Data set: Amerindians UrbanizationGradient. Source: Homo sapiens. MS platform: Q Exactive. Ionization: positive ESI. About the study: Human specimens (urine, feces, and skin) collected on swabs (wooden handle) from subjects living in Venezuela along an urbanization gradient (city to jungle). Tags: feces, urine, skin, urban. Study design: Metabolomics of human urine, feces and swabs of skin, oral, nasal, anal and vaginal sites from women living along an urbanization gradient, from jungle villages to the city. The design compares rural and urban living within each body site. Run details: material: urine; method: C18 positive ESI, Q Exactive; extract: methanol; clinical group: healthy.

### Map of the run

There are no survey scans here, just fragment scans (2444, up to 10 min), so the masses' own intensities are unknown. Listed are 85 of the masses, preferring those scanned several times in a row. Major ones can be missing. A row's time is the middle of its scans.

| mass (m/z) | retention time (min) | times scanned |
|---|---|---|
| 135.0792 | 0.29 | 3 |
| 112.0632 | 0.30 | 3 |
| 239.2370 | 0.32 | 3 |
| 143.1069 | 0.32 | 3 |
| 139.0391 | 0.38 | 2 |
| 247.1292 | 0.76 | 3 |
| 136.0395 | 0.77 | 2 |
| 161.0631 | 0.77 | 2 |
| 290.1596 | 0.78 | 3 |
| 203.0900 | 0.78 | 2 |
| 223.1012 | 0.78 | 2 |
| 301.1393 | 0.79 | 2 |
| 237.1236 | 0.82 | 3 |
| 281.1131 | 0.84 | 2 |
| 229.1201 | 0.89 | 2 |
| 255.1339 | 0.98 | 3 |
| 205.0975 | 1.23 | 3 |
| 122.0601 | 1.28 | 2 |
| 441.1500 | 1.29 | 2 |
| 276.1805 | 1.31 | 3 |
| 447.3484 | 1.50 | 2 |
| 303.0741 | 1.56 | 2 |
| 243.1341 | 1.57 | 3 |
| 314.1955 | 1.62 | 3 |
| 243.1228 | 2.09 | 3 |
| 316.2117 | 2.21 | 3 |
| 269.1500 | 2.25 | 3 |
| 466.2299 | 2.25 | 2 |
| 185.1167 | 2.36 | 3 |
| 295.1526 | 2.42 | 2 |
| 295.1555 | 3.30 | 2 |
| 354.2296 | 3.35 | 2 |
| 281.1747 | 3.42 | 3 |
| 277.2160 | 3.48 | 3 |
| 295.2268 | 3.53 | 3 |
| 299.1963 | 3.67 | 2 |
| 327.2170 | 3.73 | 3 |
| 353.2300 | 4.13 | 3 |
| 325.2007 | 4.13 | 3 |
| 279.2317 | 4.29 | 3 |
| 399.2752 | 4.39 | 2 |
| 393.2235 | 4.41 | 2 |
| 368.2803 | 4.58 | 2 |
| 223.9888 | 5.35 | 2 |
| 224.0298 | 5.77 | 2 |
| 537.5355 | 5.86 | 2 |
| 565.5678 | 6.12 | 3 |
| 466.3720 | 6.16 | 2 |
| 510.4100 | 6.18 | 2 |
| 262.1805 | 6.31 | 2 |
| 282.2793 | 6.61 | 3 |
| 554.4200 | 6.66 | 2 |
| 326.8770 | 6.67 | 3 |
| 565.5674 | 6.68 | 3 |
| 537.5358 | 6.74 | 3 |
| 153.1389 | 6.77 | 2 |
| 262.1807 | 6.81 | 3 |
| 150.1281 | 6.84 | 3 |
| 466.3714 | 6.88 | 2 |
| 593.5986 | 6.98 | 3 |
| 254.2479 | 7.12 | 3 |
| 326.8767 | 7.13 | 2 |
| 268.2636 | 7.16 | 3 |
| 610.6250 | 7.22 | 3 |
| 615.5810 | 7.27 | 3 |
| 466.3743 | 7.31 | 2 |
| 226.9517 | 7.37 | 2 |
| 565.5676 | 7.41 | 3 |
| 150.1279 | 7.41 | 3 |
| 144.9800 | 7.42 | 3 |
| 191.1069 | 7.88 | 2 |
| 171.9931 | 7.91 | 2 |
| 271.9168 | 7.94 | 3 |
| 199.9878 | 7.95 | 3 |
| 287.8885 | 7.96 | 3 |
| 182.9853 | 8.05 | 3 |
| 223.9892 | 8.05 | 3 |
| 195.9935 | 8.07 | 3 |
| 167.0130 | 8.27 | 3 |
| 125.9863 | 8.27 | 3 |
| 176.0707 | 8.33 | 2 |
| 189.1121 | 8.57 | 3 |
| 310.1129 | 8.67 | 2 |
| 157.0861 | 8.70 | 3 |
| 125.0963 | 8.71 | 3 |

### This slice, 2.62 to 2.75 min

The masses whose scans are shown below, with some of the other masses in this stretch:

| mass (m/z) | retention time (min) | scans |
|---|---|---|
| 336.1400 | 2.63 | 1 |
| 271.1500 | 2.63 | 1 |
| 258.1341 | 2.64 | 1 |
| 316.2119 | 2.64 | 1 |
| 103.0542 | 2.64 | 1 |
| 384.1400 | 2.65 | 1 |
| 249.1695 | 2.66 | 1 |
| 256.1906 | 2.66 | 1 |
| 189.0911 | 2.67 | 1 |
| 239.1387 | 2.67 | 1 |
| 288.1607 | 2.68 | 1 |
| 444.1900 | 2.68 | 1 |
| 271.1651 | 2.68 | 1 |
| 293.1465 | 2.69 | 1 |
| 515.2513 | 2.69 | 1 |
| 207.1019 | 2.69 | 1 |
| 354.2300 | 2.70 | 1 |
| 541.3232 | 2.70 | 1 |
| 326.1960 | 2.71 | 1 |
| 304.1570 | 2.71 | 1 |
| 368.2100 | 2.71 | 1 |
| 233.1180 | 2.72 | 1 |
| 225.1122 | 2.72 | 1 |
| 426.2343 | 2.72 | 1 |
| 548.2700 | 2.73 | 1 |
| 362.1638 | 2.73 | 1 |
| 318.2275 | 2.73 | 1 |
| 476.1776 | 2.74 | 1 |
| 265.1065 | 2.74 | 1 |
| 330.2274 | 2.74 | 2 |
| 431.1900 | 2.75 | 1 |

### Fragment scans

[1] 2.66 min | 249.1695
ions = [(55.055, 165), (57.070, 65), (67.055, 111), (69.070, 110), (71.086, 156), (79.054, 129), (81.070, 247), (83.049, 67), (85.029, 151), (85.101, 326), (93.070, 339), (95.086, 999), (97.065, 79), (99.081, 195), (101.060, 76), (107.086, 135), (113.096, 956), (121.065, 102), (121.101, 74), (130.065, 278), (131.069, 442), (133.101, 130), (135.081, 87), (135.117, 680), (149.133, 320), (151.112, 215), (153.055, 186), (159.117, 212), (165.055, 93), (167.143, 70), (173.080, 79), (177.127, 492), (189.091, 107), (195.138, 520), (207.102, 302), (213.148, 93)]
Ion C12H25O5+, likely [M+H]+ of C12H24O5; structure open.
Peak formulas, by exact mass:
- 55.055 = C4H7+
- 57.070 = C4H9+
- 67.055 = C5H7+
- 69.070 = C5H9+
- 71.086 = C5H11+
- 79.054 = C6H7+
- 81.070 = C6H9+
- 83.049 = C5H7O+
- 85.029 = C4H5O2+
- 85.101 = C6H13+
- 93.070 = C7H9+
- 95.086 = C7H11+
- 97.065 = C6H9O+
- 99.081 = C6H11O+
- 101.060 = C5H9O2+
- 107.086 = C8H11+
- 113.096 = C7H13O+
- 121.065 = C8H9O+
- 121.101 = C9H13+
- 133.101 = C10H13+
- 135.081 = C9H11O+
- 135.117 = C10H15+
- 149.133 = C11H17+
- 151.112 = C10H15O+
- 159.117 = C12H15+
- 167.143 = C11H19O+
- 177.127 = C12H17O+
- 195.138 = C12H19O2+
- 213.148 = C12H21O3+

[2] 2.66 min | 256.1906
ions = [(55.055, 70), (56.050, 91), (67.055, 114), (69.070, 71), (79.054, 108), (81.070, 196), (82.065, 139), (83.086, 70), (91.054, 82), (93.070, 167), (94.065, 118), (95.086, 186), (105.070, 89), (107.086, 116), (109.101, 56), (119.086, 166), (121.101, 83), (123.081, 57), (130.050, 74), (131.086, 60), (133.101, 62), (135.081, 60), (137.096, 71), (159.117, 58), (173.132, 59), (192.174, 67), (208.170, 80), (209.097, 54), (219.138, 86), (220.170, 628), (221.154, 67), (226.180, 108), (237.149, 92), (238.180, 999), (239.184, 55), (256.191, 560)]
Ion formula C14H26NO3+; adduct and structure open.
Peak formulas, by exact mass:
- 55.055 = C4H7+
- 56.050 = C3H6N+
- 67.055 = C5H7+
- 69.070 = C5H9+
- 79.054 = C6H7+
- 81.070 = C6H9+
- 82.065 = C5H8N+
- 83.086 = C6H11+
- 91.054 = C7H7+
- 93.070 = C7H9+
- 94.065 = C6H8N+
- 95.086 = C7H11+
- 105.070 = C8H9+
- 107.086 = C8H11+
- 109.101 = C8H13+
- 119.086 = C9H11+
- 121.101 = C9H13+
- 123.081 = C8H11O+
- 130.050 = C5H8NO3+
- 131.086 = C10H11+
- 133.101 = C10H13+
- 135.081 = C9H11O+
- 137.096 = C9H13O+
- 159.117 = C12H15+
- 173.132 = C13H17+
- 192.174 = C13H22N+
- 208.170 = C13H22NO+
- 220.170 = C14H22NO+
- 221.154 = C14H21O2+
- 226.180 = C13H24NO2+
- 238.180 = C14H24NO2+
- 256.191 = precursor

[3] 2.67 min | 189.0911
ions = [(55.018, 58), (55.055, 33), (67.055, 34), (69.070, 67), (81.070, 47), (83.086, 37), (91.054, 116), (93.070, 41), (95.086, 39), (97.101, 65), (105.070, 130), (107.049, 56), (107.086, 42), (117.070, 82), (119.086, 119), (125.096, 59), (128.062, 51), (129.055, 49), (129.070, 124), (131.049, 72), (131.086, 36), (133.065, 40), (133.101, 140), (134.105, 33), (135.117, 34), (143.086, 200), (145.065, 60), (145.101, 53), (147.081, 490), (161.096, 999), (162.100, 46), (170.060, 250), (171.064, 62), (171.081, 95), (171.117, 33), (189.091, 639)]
Ion formula C12H13O2+; adduct and structure open.
Peak formulas, by exact mass:
- 55.018 = C3H3O+
- 69.070 = C5H9+
- 81.070 = C6H9+
- 91.054 = C7H7+
- 93.070 = C7H9+
- 105.070 = C8H9+
- 107.049 = C7H7O+
- 107.086 = C8H11+
- 117.070 = C9H9+
- 119.086 = C9H11+
- 129.070 = C10H9+
- 131.049 = C9H7O+
- 133.065 = C9H9O+
- 133.101 = C10H13+
- 143.086 = C11H11+
- 145.065 = C10H9O+
- 145.101 = C11H13+
- 147.081 = C10H11O+
- 161.096 = C11H13O+
- 171.081 = C12H11O+
- 189.091 = precursor

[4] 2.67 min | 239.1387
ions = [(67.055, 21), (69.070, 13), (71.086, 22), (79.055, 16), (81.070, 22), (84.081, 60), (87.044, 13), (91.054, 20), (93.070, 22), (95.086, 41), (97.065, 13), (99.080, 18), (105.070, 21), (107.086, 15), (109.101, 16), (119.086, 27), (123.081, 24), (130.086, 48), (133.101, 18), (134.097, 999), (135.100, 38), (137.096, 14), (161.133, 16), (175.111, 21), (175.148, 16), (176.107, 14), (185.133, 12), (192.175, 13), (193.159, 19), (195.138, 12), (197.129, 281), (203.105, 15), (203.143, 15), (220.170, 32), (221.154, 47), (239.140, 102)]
Ion C12H19N2O3+, likely [M+H]+ of C12H18N2O3; structure open. Class: Carboxylic acids and derivatives.
Peak formulas, by exact mass:
- 84.081 = C5H10N+
- 95.086 = C7H11+
- 130.086 = C6H12NO2+
- 134.097 = C9H12N+
- 197.129 = C10H17N2O2+
- 239.140 = precursor
Possible structures for C12H18N2O3 [M+H]+ (probability):
- 0.20 CC(=O)NC(CCCCn1cccc1)C(=O)O (in silico)
- 0.80 not listed

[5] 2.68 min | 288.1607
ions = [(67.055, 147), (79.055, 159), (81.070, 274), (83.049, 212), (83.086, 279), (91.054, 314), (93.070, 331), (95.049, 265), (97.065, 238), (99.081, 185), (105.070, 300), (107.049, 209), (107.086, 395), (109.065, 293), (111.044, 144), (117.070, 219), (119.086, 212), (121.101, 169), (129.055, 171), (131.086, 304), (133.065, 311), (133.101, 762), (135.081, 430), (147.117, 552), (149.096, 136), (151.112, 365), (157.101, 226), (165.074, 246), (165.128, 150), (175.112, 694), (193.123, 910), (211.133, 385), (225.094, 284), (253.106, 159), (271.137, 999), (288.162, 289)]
Small ions: 157.101 C12H13+, 151.112 C10H15O+, 149.096 C10H13O+, 147.117 C11H15+, 133.101 C10H13+, 131.086 C10H11+, 121.101 C9H13+, 119.086 C9H11+, 117.070 C9H9+, 107.086 C8H11+, 105.070 C8H9+, 93.070 C7H9+, 91.054 C7H7+, 83.086 C6H11+, 83.049 C5H7O+, 81.070 C6H9+, 79.055 C6H7+, 67.055 C5H7+. Possible markers: 91.054 (benzyl or tropylium).

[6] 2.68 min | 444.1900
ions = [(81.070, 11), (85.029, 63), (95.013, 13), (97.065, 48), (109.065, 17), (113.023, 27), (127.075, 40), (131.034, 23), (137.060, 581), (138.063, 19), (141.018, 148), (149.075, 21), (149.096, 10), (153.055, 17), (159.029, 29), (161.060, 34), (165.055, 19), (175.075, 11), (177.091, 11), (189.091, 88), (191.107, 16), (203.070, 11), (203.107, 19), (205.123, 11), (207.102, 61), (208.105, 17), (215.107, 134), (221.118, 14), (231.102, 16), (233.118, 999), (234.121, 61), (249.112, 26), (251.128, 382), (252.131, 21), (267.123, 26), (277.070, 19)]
Ion C20H30NO10+, likely [M+NH4]+ of C20H26O10; structure open. Class: Organooxygen compounds.
Peak formulas, by exact mass:
- 85.029 = C4H5O2+
- 97.065 = C6H9O+
- 127.075 = C7H11O2+
- 137.060 = C8H9O2+
- 141.018 = C6H5O4+
- 189.091 = C12H13O2+
- 207.102 = C12H15O3+
- 215.107 = C14H15O2+
- 233.118 = C14H17O3+
- 251.128 = C14H19O4+
Possible structures for C20H26O10 [M+NH4]+ (probability):
- 0.14 delta-CEHC glucuronide, Cc1cc(OC2OC(C(=O)O)C(O)C(O)C2O)cc2c1OC(C)(CCC(=O)O)CC2
- 0.86 not listed

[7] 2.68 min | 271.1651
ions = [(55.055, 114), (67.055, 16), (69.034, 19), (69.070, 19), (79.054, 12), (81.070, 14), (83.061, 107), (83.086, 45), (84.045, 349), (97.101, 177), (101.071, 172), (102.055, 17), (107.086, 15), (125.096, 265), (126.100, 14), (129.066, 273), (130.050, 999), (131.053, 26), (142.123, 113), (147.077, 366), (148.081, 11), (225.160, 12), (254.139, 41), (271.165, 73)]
Ion formula C13H23N2O4+; adduct and structure open. Class: Carboxylic acids and derivatives.
Peak formulas, by exact mass:
- 55.055 = C4H7+
- 83.061 = C4H7N2+
- 83.086 = C6H11+
- 84.045 = C4H6NO+
- 97.101 = C7H13+
- 101.071 = C4H9N2O+
- 125.096 = C8H13O+
- 129.066 = C5H9N2O2+
- 130.050 = C5H8NO3+
- 142.123 = C8H16NO+
- 147.077 = C5H11N2O3+
- 254.139 = C13H20NO4+
- 271.165 = precursor

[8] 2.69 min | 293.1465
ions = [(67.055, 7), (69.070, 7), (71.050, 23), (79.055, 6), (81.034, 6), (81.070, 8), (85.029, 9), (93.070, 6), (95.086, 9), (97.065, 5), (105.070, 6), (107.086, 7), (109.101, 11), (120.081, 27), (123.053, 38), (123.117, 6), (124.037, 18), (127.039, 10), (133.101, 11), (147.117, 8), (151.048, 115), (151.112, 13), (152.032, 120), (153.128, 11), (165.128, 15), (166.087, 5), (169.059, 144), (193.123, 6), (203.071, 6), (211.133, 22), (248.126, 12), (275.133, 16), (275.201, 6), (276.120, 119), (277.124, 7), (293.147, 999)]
Tentatively the lipid FA 8:1 amide of glutamine (C13H22N2O4, [M+Na]+).
Peak formulas, by exact mass:
- 67.055 = C5H7+
- 69.070 = C5H9+
- 71.050 = C4H7O+
- 81.034 = C5H5O+
- 81.070 = C6H9+
- 85.029 = C4H5O2+
- 93.070 = C7H9+
- 95.086 = C7H11+
- 107.086 = C8H11+
- 109.101 = C8H13+
- 120.081 = C8H10N+
- 123.053 = C4H8N2NaO+
- 123.117 = C9H15+
- 124.037 = C4H7NNaO2+
- 127.039 = C6H7O3+
- 133.101 = C10H13+
- 147.117 = C11H15+
- 151.048 = C5H8N2NaO2+
- 151.112 = C10H15O+
- 152.032 = C5H7NNaO3+
- 153.128 = C10H17O+
- 165.128 = C11H17O+
- 169.059 = C5H10N2NaO3+
- 211.133 = C12H19O3+
- 248.126 = C12H19NNaO3+
- 276.120 = C13H19NNaO4+
- 293.147 = precursor

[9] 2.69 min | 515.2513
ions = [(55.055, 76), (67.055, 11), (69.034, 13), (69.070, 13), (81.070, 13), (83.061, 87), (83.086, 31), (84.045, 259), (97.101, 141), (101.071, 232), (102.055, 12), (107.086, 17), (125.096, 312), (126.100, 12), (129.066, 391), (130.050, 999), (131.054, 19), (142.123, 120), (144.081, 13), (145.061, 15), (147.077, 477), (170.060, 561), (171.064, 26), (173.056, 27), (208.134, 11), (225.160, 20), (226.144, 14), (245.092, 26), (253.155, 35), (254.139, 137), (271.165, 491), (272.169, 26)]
Tentative composition C26H35N4O7+. Class: Carboxylic acids and derivatives.
Peak formulas, by exact mass:
- 55.055 = C4H7+
- 83.061 = C4H7N2+
- 84.045 = C4H6NO+
- 97.101 = C7H13+
- 101.071 = C4H9N2O+
- 125.096 = C8H13O+
- 129.066 = C5H9N2O2+
- 130.050 = C5H8NO3+
- 142.123 = C8H16NO+
- 147.077 = C5H11N2O3+
- 170.060 = C11H8NO+
- 254.139 = C13H20NO4+
- 271.165 = C13H23N2O4+

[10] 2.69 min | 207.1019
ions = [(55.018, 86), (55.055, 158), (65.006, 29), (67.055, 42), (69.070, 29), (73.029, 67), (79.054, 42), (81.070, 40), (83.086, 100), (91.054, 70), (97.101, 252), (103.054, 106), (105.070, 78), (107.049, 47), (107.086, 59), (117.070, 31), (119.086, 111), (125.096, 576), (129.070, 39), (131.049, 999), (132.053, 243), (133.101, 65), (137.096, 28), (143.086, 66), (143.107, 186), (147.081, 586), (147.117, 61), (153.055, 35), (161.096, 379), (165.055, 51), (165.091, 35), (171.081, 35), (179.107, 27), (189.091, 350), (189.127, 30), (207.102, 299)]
Ion formula C12H15O3+; adduct and structure open.
Peak formulas, by exact mass:
- 55.018 = C3H3O+
- 55.055 = C4H7+
- 67.055 = C5H7+
- 73.029 = C3H5O2+
- 79.054 = C6H7+
- 83.086 = C6H11+
- 91.054 = C7H7+
- 103.054 = C8H7+
- 105.070 = C8H9+
- 107.049 = C7H7O+
- 107.086 = C8H11+
- 119.086 = C9H11+
- 125.096 = C8H13O+
- 131.049 = C9H7O+
- 133.101 = C10H13+
- 143.086 = C11H11+
- 147.081 = C10H11O+
- 161.096 = C11H13O+
- 165.055 = C9H9O3+
- 189.091 = C12H13O2+
- 207.102 = precursor

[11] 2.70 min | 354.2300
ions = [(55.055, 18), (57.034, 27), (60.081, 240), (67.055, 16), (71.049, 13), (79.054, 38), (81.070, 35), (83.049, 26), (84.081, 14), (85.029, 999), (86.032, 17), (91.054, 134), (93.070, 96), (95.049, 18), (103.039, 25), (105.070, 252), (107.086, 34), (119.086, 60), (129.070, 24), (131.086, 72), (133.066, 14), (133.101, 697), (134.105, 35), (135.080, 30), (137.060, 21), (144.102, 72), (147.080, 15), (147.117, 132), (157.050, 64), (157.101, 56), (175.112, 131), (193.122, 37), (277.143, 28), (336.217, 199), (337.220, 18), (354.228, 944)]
Tentatively the lipid CAR 12:3;O (C19H31NO5, [M+H]+).
Peak formulas, by exact mass:
- 60.081 = C3H10N+
- 85.029 = C4H5O2+
- 91.054 = C7H7+
- 93.070 = C7H9+
- 105.070 = C8H9+
- 119.086 = C9H11+
- 131.086 = C10H11+
- 133.101 = C10H13+
- 144.102 = C7H14NO2+
- 147.117 = C11H15+
- 157.050 = C7H9O4+
- 157.101 = C12H13+
- 175.112 = C12H15O+
- 336.217 = C19H30NO4+
- 354.228 = precursor

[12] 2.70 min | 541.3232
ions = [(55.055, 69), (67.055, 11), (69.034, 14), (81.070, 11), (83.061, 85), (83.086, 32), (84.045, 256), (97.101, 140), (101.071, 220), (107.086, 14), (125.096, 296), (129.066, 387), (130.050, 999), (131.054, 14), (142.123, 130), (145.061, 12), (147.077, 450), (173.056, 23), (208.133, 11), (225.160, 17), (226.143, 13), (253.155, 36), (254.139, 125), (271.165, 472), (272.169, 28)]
Elutes with scan 8, and the two masses fit one molecule, C13H22N2O4, as [M+Na]+ there and [2M+H]+ here. The ion is then C26H45N4O8+.
Peak formulas, by exact mass:
- 55.055 = C4H7+
- 83.061 = C4H7N2+
- 84.045 = C4H6NO+
- 97.101 = C7H13+
- 101.071 = C4H9N2O+
- 125.096 = C8H13O+
- 129.066 = C5H9N2O2+
- 130.050 = C5H8NO3+
- 142.123 = C8H16NO+
- 147.077 = C5H11N2O3+
- 254.139 = C13H20NO4+
- 271.165 = C13H23N2O4+

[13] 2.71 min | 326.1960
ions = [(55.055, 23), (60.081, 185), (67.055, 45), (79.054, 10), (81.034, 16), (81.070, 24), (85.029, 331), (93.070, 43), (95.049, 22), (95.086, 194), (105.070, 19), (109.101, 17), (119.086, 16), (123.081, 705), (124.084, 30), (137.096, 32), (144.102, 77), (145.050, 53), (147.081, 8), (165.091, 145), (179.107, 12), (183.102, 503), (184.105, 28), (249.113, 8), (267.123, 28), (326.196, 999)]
Fragments are those of a acylcarnitine. Mass fits CAR 10:3;O, C17H27NO5, as [M+H]+.
Peak formulas, by exact mass:
- 60.081 = C3H10N+
- 67.055 = C5H7+
- 85.029 = C4H5O2+
- 93.070 = C7H9+
- 95.086 = C7H11+
- 123.081 = C8H11O+
- 137.096 = C9H13O+
- 144.102 = C7H14NO2+
- 145.050 = C6H9O4+
- 165.091 = C10H13O2+
- 183.102 = C10H15O3+
- 326.196 = precursor

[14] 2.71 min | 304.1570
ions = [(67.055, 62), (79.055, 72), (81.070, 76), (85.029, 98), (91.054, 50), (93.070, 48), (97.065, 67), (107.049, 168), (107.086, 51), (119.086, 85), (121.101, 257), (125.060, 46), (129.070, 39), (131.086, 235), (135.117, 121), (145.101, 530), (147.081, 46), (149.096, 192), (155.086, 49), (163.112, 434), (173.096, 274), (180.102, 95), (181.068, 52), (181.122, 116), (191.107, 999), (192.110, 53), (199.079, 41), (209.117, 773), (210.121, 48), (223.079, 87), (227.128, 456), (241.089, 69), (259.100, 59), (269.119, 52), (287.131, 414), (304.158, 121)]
Tentative composition C14H26NO4S+. This scan alone may not settle the call.
Peak formulas, by exact mass:
- 67.055 = C5H7+
- 79.055 = C6H7+
- 81.070 = C6H9+
- 85.029 = C4H5O2+
- 91.054 = C7H7+
- 93.070 = C7H9+
- 97.065 = C6H9O+
- 107.049 = C7H7O+
- 107.086 = C8H11+
- 119.086 = C9H11+
- 121.101 = C9H13+
- 125.060 = C7H9O2+
- 131.086 = C10H11+
- 135.117 = C10H15+
- 145.101 = C11H13+
- 147.081 = C10H11O+
- 149.096 = C10H13O+
- 155.086 = C12H11+
- 163.112 = C11H15O+
- 173.096 = C12H13O+
- 180.102 = C10H14NO2+
- 181.122 = C11H17O2+
- 191.107 = C12H15O2+
- 199.079 = C10H15O2S+
- 209.117 = C12H17O3+
- 223.079 = C12H15O2S+
- 227.128 = C12H19O4+
- 241.089 = C12H17O3S+
- 259.100 = C12H19O4S+
- 287.131 = C14H23O4S+
- 304.158 = precursor

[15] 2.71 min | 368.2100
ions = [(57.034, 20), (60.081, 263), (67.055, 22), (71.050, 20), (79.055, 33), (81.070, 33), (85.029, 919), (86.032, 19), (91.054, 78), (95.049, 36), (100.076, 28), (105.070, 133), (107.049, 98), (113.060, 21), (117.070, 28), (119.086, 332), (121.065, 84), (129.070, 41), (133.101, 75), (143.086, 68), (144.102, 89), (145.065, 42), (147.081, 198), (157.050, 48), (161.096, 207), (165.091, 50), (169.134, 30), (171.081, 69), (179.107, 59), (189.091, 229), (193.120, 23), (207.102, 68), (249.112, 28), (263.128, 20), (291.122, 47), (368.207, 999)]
Ion C19H30NO6+, likely [M+H]+ of C19H29NO6; structure open.
Peak formulas, by exact mass:
- 60.081 = C3H10N+
- 85.029 = C4H5O2+
- 91.054 = C7H7+
- 105.070 = C8H9+
- 107.049 = C7H7O+
- 119.086 = C9H11+
- 121.065 = C8H9O+
- 129.070 = C10H9+
- 133.101 = C10H13+
- 143.086 = C11H11+
- 144.102 = C7H14NO2+
- 145.065 = C10H9O+
- 147.081 = C10H11O+
- 157.050 = C7H9O4+
- 161.096 = C11H13O+
- 165.091 = C10H13O2+
- 171.081 = C12H11O+
- 179.107 = C11H15O2+
- 189.091 = C12H13O2+
- 207.102 = C12H15O3+
- 291.122 = C16H19O5+
- 368.207 = precursor

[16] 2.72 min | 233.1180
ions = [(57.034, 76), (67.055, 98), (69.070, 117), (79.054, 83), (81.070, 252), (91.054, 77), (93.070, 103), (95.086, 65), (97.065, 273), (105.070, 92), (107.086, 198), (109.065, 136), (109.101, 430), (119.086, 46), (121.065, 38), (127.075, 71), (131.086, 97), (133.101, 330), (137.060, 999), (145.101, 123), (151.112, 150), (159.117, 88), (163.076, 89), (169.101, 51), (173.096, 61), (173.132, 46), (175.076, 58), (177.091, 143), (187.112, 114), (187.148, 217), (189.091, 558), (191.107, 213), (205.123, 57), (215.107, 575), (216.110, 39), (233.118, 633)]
Ion formula C14H17O3+; adduct and structure open.
Peak formulas, by exact mass:
- 57.034 = C3H5O+
- 67.055 = C5H7+
- 69.070 = C5H9+
- 79.054 = C6H7+
- 81.070 = C6H9+
- 91.054 = C7H7+
- 93.070 = C7H9+
- 95.086 = C7H11+
- 97.065 = C6H9O+
- 105.070 = C8H9+
- 107.086 = C8H11+
- 109.065 = C7H9O+
- 109.101 = C8H13+
- 119.086 = C9H11+
- 127.075 = C7H11O2+
- 131.086 = C10H11+
- 133.101 = C10H13+
- 137.060 = C8H9O2+
- 145.101 = C11H13+
- 151.112 = C10H15O+
- 159.117 = C12H15+
- 163.076 = C10H11O2+
- 169.101 = C13H13+
- 173.096 = C12H13O+
- 175.076 = C11H11O2+
- 177.091 = C11H13O2+
- 187.112 = C13H15O+
- 189.091 = C12H13O2+
- 191.107 = C12H15O2+
- 205.123 = C13H17O2+
- 215.107 = C14H15O2+
- 233.118 = precursor

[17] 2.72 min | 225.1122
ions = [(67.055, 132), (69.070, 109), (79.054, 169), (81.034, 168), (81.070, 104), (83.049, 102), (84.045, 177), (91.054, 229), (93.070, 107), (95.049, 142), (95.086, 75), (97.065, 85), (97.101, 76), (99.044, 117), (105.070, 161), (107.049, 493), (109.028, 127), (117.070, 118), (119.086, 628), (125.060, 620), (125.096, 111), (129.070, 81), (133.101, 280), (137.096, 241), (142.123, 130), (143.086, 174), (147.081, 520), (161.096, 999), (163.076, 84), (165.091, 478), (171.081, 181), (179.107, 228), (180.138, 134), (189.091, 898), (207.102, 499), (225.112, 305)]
Ion formula C12H17O4+; adduct and structure open.
Peak formulas, by exact mass:
- 67.055 = C5H7+
- 69.070 = C5H9+
- 79.054 = C6H7+
- 81.034 = C5H5O+
- 81.070 = C6H9+
- 83.049 = C5H7O+
- 91.054 = C7H7+
- 93.070 = C7H9+
- 95.049 = C6H7O+
- 95.086 = C7H11+
- 97.065 = C6H9O+
- 97.101 = C7H13+
- 99.044 = C5H7O2+
- 105.070 = C8H9+
- 107.049 = C7H7O+
- 109.028 = C6H5O2+
- 117.070 = C9H9+
- 119.086 = C9H11+
- 125.060 = C7H9O2+
- 125.096 = C8H13O+
- 129.070 = C10H9+
- 133.101 = C10H13+
- 137.096 = C9H13O+
- 143.086 = C11H11+
- 147.081 = C10H11O+
- 161.096 = C11H13O+
- 163.076 = C10H11O2+
- 165.091 = C10H13O2+
- 171.081 = C12H11O+
- 179.107 = C11H15O2+
- 189.091 = C12H13O2+
- 207.102 = C12H15O3+
- 225.112 = precursor

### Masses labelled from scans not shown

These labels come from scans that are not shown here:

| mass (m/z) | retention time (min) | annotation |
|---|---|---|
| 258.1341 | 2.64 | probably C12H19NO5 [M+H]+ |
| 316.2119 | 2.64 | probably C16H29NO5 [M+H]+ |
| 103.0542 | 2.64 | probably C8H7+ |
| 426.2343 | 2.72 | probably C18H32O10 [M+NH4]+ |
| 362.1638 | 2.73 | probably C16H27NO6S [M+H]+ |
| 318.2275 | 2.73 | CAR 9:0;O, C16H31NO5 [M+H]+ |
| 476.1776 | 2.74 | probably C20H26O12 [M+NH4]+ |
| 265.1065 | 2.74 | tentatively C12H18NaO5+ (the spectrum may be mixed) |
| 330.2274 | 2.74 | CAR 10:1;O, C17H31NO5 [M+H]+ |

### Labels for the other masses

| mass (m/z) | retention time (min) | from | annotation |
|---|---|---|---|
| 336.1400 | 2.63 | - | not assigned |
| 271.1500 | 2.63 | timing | probably [M+Na]+ of the molecule that gives 249.1695 (C12H24O5) |
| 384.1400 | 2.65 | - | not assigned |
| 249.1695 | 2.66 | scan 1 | probably C12H24O5 [M+H]+ |
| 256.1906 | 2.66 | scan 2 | C14H26NO3+ |
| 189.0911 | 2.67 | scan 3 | C12H13O2+ |
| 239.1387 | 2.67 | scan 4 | probably C12H18N2O3 [M+H]+ |
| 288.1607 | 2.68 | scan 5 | not assigned |
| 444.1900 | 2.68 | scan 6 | probably C20H26O10 [M+NH4]+ |
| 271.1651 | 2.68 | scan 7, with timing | probably [M+H]+ of the molecule that gives 293.1465 (tentatively FA 8:1 amide of glutamine) |
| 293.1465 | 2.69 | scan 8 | tentatively FA 8:1 amide of glutamine, C13H22N2O4 [M+Na]+ |
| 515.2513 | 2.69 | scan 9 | tentatively C26H35N4O7+ |
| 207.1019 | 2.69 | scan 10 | C12H15O3+ |
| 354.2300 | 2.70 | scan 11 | tentatively CAR 12:3;O, C19H31NO5 [M+H]+ |
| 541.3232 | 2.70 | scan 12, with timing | probably [2M+H]+ of the molecule that gives 293.1465 (tentatively FA 8:1 amide of glutamine) |
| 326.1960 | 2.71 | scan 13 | CAR 10:3;O, C17H27NO5 [M+H]+ |
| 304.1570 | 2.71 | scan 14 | tentatively C14H26NO4S+ |
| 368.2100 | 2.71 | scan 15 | probably C19H29NO6 [M+H]+ |
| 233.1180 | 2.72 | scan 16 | C14H17O3+ |
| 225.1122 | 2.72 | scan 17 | C12H17O4+ |
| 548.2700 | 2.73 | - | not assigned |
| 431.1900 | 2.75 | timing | probably [M+Na]+ of the molecule that gives 426.2343 (C18H32O10) |

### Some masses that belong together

- At 2.66 min, 2 masses probably come from one molecule, C12H24O5: 249.1695 [M+H]+ and 271.1500 [M+Na]+.
- At 2.69 min, 3 masses probably come from one molecule, tentatively FA 8:1 amide of glutamine (C13H22N2O4): 293.1465 [M+Na]+, 271.1651 [M+H]+ and 541.3232 [2M+H]+.
- At 2.72 min, 2 masses probably come from one molecule, C18H32O10: 426.2343 [M+NH4]+ and 431.1900 [M+Na]+.